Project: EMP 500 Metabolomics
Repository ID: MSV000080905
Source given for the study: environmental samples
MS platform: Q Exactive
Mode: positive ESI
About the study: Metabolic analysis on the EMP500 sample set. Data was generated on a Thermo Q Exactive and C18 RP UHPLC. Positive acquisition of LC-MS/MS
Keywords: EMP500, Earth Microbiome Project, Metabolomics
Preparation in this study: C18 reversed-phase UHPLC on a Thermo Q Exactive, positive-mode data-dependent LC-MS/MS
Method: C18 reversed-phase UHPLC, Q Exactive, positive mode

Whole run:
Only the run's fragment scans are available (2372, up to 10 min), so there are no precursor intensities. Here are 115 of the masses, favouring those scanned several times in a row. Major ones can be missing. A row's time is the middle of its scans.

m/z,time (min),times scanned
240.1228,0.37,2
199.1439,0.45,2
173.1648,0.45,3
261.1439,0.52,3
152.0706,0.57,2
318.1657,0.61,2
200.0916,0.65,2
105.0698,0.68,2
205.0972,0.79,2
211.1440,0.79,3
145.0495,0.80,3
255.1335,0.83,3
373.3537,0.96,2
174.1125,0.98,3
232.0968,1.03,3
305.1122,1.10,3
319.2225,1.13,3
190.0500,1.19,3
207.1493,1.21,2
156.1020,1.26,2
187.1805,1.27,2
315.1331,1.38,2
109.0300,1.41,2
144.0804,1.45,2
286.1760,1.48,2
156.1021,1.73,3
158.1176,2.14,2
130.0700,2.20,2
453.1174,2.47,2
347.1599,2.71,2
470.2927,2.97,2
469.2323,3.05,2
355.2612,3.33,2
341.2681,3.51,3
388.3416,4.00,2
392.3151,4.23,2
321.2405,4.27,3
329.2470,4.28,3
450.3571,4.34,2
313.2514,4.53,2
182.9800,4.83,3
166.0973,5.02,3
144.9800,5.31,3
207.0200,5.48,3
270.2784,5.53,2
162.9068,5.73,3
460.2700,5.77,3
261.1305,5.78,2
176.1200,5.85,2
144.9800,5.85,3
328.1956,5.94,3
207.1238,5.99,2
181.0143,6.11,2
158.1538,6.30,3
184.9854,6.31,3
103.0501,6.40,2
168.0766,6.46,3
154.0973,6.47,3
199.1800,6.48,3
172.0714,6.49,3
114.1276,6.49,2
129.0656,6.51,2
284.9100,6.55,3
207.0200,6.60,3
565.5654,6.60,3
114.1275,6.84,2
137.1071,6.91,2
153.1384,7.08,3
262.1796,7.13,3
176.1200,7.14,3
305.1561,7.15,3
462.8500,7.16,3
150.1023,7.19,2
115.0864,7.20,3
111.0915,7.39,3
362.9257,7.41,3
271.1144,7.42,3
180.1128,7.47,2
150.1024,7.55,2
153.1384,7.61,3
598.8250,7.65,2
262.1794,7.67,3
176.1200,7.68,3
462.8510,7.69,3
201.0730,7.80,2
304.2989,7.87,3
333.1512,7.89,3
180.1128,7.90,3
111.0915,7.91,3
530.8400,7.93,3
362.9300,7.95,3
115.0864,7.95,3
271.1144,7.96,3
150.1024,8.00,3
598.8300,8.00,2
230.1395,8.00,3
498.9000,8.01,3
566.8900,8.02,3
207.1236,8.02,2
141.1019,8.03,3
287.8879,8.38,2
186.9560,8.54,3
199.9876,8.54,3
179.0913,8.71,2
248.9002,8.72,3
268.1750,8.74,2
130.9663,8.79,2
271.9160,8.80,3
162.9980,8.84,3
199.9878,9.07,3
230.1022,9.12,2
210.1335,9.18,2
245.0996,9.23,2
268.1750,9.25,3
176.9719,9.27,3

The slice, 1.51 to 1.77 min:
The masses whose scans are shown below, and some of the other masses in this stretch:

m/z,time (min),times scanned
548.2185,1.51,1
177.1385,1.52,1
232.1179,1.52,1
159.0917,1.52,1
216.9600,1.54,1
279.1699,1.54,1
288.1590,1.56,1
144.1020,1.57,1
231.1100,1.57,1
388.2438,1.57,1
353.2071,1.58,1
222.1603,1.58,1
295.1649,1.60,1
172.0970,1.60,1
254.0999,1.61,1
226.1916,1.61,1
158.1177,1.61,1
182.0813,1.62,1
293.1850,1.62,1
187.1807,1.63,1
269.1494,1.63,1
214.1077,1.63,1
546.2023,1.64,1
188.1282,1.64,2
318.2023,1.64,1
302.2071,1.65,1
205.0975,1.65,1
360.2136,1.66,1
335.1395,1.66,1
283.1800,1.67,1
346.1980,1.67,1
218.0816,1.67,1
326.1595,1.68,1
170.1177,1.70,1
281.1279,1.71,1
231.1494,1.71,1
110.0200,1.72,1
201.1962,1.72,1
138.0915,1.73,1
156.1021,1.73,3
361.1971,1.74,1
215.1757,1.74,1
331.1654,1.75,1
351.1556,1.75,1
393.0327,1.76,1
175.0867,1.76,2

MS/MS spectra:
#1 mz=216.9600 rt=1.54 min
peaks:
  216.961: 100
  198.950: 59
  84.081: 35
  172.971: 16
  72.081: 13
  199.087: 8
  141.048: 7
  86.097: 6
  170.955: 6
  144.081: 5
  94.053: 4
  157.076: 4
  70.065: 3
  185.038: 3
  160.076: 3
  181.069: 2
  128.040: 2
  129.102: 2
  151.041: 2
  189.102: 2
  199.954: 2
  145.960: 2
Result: Likely formula C6H5BrN2O2 ([M+H]+, ion C6H6BrN2O2+).
Peaks:
- 170.955 C5H4BrN2+
- 172.971 C5H6BrN2+
- 198.950 C6H4BrN2O+
- 216.961 C6H6BrN2O2+ precursor

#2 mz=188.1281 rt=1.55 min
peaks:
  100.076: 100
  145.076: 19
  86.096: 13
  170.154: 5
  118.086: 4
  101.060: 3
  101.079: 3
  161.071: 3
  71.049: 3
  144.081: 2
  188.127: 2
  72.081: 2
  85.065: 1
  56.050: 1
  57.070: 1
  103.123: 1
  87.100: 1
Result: Likely formula C9H17NO3 ([M+H]+, ion C9H18NO3+).
Peaks:
- 86.096 C5H12N+
- 100.076 C5H10NO+
- 118.086 C5H12NO2+
- 188.127 C9H18NO3+ precursor

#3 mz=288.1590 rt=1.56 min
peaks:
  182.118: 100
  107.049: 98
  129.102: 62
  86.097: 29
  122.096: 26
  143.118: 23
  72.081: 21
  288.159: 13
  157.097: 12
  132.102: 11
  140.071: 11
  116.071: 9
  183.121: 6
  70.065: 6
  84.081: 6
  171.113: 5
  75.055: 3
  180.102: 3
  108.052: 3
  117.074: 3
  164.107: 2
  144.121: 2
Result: Likely formula C17H21NO3 ([M+H]+, ion C17H22NO3+).
Peaks:
- 70.065 C4H8N+
- 72.081 C4H10N+
- 84.081 C5H10N+
- 86.097 C5H12N+
- 107.049 C7H7O+
- 116.071 C5H10NO2+
- 122.096 C8H12N+
- 132.102 C6H14NO2+
- 140.071 C7H10NO2+
- 182.118 C10H16NO2+
- 288.159 C17H22NO3+ precursor

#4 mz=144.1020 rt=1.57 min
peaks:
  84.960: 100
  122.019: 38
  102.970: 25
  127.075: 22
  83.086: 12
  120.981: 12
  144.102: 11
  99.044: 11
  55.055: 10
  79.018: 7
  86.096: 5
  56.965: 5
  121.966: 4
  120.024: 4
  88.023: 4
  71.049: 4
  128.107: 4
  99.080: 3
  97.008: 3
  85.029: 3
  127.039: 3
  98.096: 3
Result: Best ion formula, uncertain: C7H14NO2+. Some main peaks are unassigned, so the spectrum may be mixed.

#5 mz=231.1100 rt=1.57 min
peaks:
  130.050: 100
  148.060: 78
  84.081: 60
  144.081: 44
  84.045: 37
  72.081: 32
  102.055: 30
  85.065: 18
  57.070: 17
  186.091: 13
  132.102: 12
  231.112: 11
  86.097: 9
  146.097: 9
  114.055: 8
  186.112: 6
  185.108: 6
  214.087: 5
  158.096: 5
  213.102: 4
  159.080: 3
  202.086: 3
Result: By mass alone: 146.097 C10H12N+, 130.050 C5H8NO3+, 114.055 C5H8NO2+, 102.055 C4H8NO2+, 86.097 C5H12N+, 84.081 C5H10N+, 84.045 C4H6NO+, 72.081 C4H10N+, 57.070 C4H9+. Possible markers: 84.081 (lysine or pipecolate immonium), 84.045 (glutamate or glutamine fragment).

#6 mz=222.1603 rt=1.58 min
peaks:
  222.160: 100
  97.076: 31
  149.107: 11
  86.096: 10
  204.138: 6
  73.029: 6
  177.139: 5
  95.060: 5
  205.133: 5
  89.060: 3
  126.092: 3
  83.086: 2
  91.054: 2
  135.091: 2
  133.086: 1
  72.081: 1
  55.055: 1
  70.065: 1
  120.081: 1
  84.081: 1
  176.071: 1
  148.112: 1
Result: Likely formula C12H19N3O ([M+H]+, ion C12H20N3O+).
Peaks:
- 55.055 C4H7+
- 72.081 C4H10N+
- 83.086 C6H11+
- 86.096 C5H12N+
- 91.054 C7H7+
- 95.060 C5H7N2+
- 97.076 C5H9N2+
- 126.092 C7H12NO+
- 135.091 C8H11N2+
- 149.107 C9H13N2+
- 177.139 C11H17N2+
- 205.133 C12H17N2O+
- 222.160 C12H20N3O+ precursor

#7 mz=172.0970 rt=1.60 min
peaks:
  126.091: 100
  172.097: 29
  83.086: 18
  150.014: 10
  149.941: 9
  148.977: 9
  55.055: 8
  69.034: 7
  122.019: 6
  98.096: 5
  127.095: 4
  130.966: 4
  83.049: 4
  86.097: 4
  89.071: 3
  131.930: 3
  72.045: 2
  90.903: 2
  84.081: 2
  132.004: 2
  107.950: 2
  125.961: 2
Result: Likely formula C8H13NO3 ([M+H]+, ion C8H14NO3+).
Peaks:
- 55.055 C4H7+
- 69.034 C4H5O+
- 83.086 C6H11+
- 98.096 C6H12N+
- 126.091 C7H12NO+
- 172.097 C8H14NO3+ precursor

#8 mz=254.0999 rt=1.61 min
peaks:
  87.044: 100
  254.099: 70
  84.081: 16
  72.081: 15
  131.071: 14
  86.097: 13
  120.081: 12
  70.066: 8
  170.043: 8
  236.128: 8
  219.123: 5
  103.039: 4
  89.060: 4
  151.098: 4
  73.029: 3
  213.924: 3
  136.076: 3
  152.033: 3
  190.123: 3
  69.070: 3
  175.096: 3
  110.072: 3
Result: Likely formula C10H17NO5 ([M+Na]+, ion C10H17NNaO5+). Likely class: Carboxylic acids and derivatives.
Peaks:
- 70.066 C4H8N+
- 72.081 C4H10N+
- 84.081 C5H10N+
- 86.097 C5H12N+
- 87.044 C4H7O2+
- 103.039 C4H7O3+
- 120.081 C8H10N+
- 131.071 C6H11O3+
- 170.043 C5H9NNaO4+
- 254.099 C10H17NNaO5+ precursor

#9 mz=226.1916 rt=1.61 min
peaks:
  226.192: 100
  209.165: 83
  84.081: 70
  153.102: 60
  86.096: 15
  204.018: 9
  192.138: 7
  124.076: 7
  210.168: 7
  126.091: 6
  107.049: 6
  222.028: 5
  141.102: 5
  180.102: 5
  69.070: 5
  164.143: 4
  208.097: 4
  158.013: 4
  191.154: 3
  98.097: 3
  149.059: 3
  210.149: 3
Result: Likely formula C12H23N3O ([M+H]+, ion C12H24N3O+).
Peaks:
- 69.070 C5H9+
- 84.081 C5H10N+
- 86.096 C5H12N+
- 107.049 C7H7O+
- 124.076 C7H10NO+
- 126.091 C7H12NO+
- 141.102 C7H13N2O+
- 153.102 C8H13N2O+
- 164.143 C11H18N+
- 209.165 C12H21N2O+
- 226.192 C12H24N3O+ precursor

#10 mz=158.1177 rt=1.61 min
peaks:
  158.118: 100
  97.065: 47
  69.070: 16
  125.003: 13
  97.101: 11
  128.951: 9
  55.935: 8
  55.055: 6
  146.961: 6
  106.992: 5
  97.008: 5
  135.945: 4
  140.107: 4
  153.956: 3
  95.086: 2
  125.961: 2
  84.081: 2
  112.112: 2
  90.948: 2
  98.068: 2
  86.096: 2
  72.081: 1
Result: The ion is C8H16NO2+.
Peaks:
- 55.055 C4H7+
- 69.070 C5H9+
- 95.086 C7H11+
- 97.065 C6H9O+
- 97.101 C7H13+
- 140.107 C8H14NO+
- 158.118 C8H16NO2+ precursor

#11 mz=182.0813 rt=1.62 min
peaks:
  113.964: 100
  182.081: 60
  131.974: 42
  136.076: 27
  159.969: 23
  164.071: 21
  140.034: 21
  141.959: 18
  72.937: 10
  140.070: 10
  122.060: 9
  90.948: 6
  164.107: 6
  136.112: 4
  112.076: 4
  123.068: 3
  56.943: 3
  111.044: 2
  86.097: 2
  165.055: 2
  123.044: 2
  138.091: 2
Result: Best ion formula, uncertain: C9H12NO3+. Some main peaks are unassigned, so the spectrum may be mixed.

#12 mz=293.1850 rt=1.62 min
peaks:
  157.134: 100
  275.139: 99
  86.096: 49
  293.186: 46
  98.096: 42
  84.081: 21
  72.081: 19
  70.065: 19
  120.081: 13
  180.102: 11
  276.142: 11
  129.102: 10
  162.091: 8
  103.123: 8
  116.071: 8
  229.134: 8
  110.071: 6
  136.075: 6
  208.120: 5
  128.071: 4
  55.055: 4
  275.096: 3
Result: By mass alone: 120.081 C8H10N+, 116.071 C5H10NO2+, 103.123 C5H15N2+, 98.096 C6H12N+, 86.096 C5H12N+, 84.081 C5H10N+, 72.081 C4H10N+, 70.065 C4H8N+. Possible markers: 86.096 (leucine or isoleucine immonium), 84.081 (lysine or pipecolate immonium), 70.065 (proline immonium).

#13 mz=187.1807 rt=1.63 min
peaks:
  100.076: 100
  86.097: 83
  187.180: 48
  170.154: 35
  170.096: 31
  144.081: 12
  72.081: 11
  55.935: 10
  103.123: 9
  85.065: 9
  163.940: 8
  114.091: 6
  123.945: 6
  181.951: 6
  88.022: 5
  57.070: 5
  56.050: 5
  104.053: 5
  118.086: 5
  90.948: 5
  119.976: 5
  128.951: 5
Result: Likely formula C10H22N2O ([M+H]+, ion C10H23N2O+).
Peaks:
- 56.050 C3H6N+
- 57.070 C4H9+
- 72.081 C4H10N+
- 85.065 C5H9O+
- 86.097 C5H12N+
- 100.076 C5H10NO+
- 103.123 C5H15N2+
- 114.091 C6H12NO+
- 170.154 C10H20NO+
- 187.180 C10H23N2O+ precursor

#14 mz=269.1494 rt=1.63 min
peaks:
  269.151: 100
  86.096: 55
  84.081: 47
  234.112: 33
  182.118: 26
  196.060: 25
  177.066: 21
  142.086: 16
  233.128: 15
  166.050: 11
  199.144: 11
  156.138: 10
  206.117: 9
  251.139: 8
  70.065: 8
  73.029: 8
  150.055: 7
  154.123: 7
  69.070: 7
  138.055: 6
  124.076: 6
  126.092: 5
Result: Best ion formula, uncertain: C13H21N2O4+.
Peaks:
- 69.070 C5H9+
- 70.065 C4H8N+
- 73.029 C3H5O2+
- 84.081 C5H10N+
- 86.096 C5H12N+
- 124.076 C7H10NO+
- 126.092 C7H12NO+
- 138.055 C7H8NO2+
- 142.086 C7H12NO2+
- 150.055 C8H8NO2+
- 154.123 C9H16NO+
- 156.138 C9H18NO+
- 166.050 C8H8NO3+
- 182.118 C10H16NO2+
- 196.060 C9H10NO4+
- 199.144 C10H19N2O2+
- 206.117 C12H16NO2+
- 233.128 C13H17N2O2+
- 234.112 C13H16NO3+
- 251.139 C13H19N2O3+
- 269.151 C13H21N2O4+ precursor

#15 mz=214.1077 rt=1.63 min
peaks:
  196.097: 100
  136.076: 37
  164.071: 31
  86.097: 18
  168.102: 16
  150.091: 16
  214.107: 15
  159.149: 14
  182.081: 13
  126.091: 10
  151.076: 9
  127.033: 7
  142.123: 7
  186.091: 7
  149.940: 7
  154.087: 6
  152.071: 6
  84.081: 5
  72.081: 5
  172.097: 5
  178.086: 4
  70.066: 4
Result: Likely formula C10H15NO4 ([M+H]+, ion C10H16NO4+).
Peaks:
- 70.066 C4H8N+
- 72.081 C4H10N+
- 84.081 C5H10N+
- 86.097 C5H12N+
- 126.091 C7H12NO+
- 136.076 C8H10NO+
- 142.123 C8H16NO+
- 150.091 C9H12NO+
- 151.076 C9H11O2+
- 152.071 C8H10NO2+
- 154.087 C8H12NO2+
- 164.071 C9H10NO2+
- 168.102 C9H14NO2+
- 172.097 C8H14NO3+
- 178.086 C10H12NO2+
- 182.081 C9H12NO3+
- 196.097 C10H14NO3+
- 214.107 C10H16NO4+ precursor

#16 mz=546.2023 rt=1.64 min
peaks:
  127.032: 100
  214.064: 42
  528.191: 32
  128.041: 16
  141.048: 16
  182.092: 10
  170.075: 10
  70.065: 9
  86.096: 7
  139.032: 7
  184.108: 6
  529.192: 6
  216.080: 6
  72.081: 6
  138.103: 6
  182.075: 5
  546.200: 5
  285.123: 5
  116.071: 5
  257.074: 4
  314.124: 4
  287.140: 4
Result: Precursor loses H2O to 528.191. By mass alone: 86.096 C5H12N+, 72.081 C4H10N+, 70.065 C4H8N+.

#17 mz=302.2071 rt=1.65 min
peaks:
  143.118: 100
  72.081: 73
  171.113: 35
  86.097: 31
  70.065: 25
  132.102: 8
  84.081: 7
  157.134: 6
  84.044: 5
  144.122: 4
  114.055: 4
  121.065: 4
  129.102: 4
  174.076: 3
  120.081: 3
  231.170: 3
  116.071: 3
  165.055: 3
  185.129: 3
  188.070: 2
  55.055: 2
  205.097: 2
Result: Likely formula C14H27N3O4 ([M+H]+, ion C14H28N3O4+).
Peaks:
- 70.065 C4H8N+
- 72.081 C4H10N+
- 84.044 C4H6NO+
- 84.081 C5H10N+
- 86.097 C5H12N+
- 114.055 C5H8NO2+
- 121.065 C8H9O+
- 129.102 C6H13N2O+
- 132.102 C6H14NO2+
- 143.118 C7H15N2O+
- 157.134 C8H17N2O+
- 171.113 C8H15N2O2+
Structure candidates for C14H27N3O4 [M+H]+, most likely first:
- 18% Ala-Val-Ile, CCC(C)C(NC(=O)C(NC(=O)C(C)N)C(C)C)C(=O)O
- 12% Ala-Val-Leu, CC(C)CC(NC(=O)C(NC(=O)C(C)N)C(C)C)C(=O)O
- 70% other

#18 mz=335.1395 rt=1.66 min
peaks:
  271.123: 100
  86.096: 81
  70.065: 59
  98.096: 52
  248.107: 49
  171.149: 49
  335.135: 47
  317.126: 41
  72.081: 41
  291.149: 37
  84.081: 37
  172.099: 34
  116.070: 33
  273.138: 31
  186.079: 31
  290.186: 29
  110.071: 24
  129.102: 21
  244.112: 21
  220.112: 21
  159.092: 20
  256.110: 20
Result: Precursor loses CO2 to 291.149, CH2O2 + H2O to 271.123. Formula candidates: C20H19N2O3+ 0.78; C12H23N4O5S+ 0.12. If right, neutral C20H18N2O3, [M+H]+. Assuming C20H19N2O3+: fragments: 291.149 C19H19N2O+, 273.138 C19H17N2+, 271.123 C19H15N2+, 256.110 C19H14N+, 248.107 C17H14NO+, 244.112 C18H14N+, 220.112 C16H14N+, 159.092 C10H11N2+, 116.070 C5H10NO2+, 98.096 C6H12N+, 84.081 C5H10N+, 72.081 C4H10N+, 70.065 C4H8N+.

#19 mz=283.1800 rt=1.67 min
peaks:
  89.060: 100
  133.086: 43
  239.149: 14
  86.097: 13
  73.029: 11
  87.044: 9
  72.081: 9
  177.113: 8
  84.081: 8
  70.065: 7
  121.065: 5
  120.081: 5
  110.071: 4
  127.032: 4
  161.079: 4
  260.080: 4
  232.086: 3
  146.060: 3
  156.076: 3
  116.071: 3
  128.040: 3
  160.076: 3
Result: By mass alone: 89.060 C4H9O2+, 86.097 C5H12N+, 84.081 C5H10N+, 73.029 C3H5O2+, 72.081 C4H10N+, 70.065 C4H8N+. Possible markers: 89.060 (polyethylene glycol unit).

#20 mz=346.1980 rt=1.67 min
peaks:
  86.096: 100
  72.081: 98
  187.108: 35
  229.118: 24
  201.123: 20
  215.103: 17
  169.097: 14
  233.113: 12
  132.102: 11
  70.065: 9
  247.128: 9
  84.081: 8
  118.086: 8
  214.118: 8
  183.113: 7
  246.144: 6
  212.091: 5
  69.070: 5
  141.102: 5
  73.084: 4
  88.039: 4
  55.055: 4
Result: Likely formula C15H27N3O6 ([M+H]+, ion C15H28N3O6+).
Peaks:
- 55.055 C4H7+
- 69.070 C5H9+
- 70.065 C4H8N+
- 72.081 C4H10N+
- 84.081 C5H10N+
- 86.096 C5H12N+
- 88.039 C3H6NO2+
- 118.086 C5H12NO2+
- 132.102 C6H14NO2+
- 141.102 C7H13N2O+
- 169.097 C8H13N2O2+
- 183.113 C9H15N2O2+
- 187.108 C8H15N2O3+
- 201.123 C9H17N2O3+
- 212.091 C10H14NO4+
- 214.118 C9H16N3O3+
- 215.103 C9H15N2O4+
- 229.118 C10H17N2O4+
- 233.113 C9H17N2O5+
- 246.144 C10H20N3O4+
- 247.128 C10H19N2O5+
Structure candidates for C15H27N3O6 [M+H]+, most likely first:
- 9% Val-Asp-Ile, CCC(C)C(NC(=O)C(CC(=O)O)NC(=O)C(N)C(C)C)C(=O)O
- 7% Val-Asp-Leu, CC(C)CC(NC(=O)C(CC(=O)O)NC(=O)C(N)C(C)C)C(=O)O
- 84% other

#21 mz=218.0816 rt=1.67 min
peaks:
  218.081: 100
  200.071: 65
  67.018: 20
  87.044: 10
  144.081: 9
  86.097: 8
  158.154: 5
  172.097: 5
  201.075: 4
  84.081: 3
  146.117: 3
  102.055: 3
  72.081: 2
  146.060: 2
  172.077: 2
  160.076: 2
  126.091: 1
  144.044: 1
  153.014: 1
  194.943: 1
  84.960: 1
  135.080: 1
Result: Likely formula C12H11NO3 ([M+H]+, ion C12H12NO3+).
Peaks:
- 67.018 C4H3O+
- 87.044 C4H7O2+
- 102.055 C4H8NO2+
- 144.081 C10H10N+
- 200.071 C12H10NO2+
- 218.081 C12H12NO3+ precursor

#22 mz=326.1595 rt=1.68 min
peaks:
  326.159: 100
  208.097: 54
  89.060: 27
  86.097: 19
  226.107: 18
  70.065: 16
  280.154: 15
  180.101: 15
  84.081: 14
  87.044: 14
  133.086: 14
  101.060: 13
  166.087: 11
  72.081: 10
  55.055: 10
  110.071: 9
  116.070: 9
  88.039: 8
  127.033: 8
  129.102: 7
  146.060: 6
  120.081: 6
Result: Best ion formula, uncertain: C16H24NO6+.
Peaks:
- 55.055 C4H7+
- 70.065 C4H8N+
- 72.081 C4H10N+
- 84.081 C5H10N+
- 86.097 C5H12N+
- 87.044 C4H7O2+
- 88.039 C3H6NO2+
- 89.060 C4H9O2+
- 101.060 C5H9O2+
- 116.070 C5H10NO2+
- 120.081 C8H10N+
- 133.086 C6H13O3+
- 146.060 C9H8NO+
- 166.087 C9H12NO2+
- 180.101 C10H14NO2+
- 208.097 C11H14NO3+
- 226.107 C11H16NO4+
- 280.154 C15H22NO4+
- 326.159 C16H24NO6+ precursor

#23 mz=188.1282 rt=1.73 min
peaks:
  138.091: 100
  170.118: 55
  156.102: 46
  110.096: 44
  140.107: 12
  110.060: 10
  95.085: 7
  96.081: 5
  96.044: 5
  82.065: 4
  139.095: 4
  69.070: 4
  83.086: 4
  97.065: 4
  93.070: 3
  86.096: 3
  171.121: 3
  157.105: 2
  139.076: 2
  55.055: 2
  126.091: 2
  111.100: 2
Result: Likely formula C9H17NO3 ([M+H]+, ion C9H18NO3+).
Peaks:
- 69.070 C5H9+
- 82.065 C5H8N+
- 83.086 C6H11+
- 95.085 C7H11+
- 96.044 C5H6NO+
- 96.081 C6H10N+
- 110.060 C6H8NO+
- 110.096 C7H12N+
- 138.091 C8H12NO+
- 140.107 C8H14NO+
- 156.102 C8H14NO2+
- 170.118 C9H16NO2+

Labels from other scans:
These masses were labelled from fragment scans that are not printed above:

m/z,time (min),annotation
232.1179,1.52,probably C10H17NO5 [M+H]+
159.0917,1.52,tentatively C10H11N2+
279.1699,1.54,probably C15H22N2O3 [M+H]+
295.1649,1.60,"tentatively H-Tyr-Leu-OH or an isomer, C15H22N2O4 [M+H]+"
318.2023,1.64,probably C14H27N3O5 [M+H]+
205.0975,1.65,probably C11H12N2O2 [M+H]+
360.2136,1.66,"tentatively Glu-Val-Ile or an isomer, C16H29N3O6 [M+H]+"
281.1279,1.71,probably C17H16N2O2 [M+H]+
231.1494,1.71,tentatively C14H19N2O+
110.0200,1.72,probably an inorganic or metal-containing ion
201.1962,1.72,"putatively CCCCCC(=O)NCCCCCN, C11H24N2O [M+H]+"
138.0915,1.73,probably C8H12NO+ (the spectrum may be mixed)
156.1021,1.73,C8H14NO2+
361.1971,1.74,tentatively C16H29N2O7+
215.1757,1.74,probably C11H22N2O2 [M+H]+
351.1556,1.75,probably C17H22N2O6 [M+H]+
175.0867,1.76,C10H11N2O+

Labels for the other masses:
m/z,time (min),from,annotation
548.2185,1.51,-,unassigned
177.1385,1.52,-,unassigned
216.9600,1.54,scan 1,probably C6H5BrN2O2 [M+H]+
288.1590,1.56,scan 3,probably C17H21NO3 [M+H]+
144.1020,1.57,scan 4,tentatively C7H14NO2+ (the spectrum may be mixed)
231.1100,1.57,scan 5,unassigned
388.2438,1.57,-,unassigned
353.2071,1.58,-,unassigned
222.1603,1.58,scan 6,probably C12H19N3O [M+H]+
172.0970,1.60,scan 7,probably C8H13NO3 [M+H]+
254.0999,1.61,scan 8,probably C10H17NO5 [M+Na]+
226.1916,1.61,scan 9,probably C12H23N3O [M+H]+
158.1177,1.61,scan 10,C8H16NO2+
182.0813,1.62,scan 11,tentatively C9H12NO3+ (the spectrum may be mixed)
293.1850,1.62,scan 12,unassigned
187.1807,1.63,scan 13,probably C10H22N2O [M+H]+
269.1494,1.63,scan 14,tentatively C13H21N2O4+
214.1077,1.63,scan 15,probably C10H15NO4 [M+H]+
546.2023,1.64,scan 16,unassigned
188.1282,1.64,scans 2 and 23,probably C9H17NO3 [M+H]+
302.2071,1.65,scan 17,probably C14H27N3O4 [M+H]+
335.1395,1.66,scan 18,unassigned
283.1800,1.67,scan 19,unassigned
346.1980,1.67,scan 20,probably C15H27N3O6 [M+H]+
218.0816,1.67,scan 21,probably C12H11NO3 [M+H]+
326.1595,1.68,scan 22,tentatively C16H24NO6+
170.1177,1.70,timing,probably [M+H-H2O]+ of the molecule that gives 188.1282 (C9H17NO3)
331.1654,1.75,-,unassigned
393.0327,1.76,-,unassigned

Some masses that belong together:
- At 1.64 min, 2 masses probably come from one molecule, C9H17NO3: 188.1282 [M+H]+ and 170.1177 [M+H-H2O]+.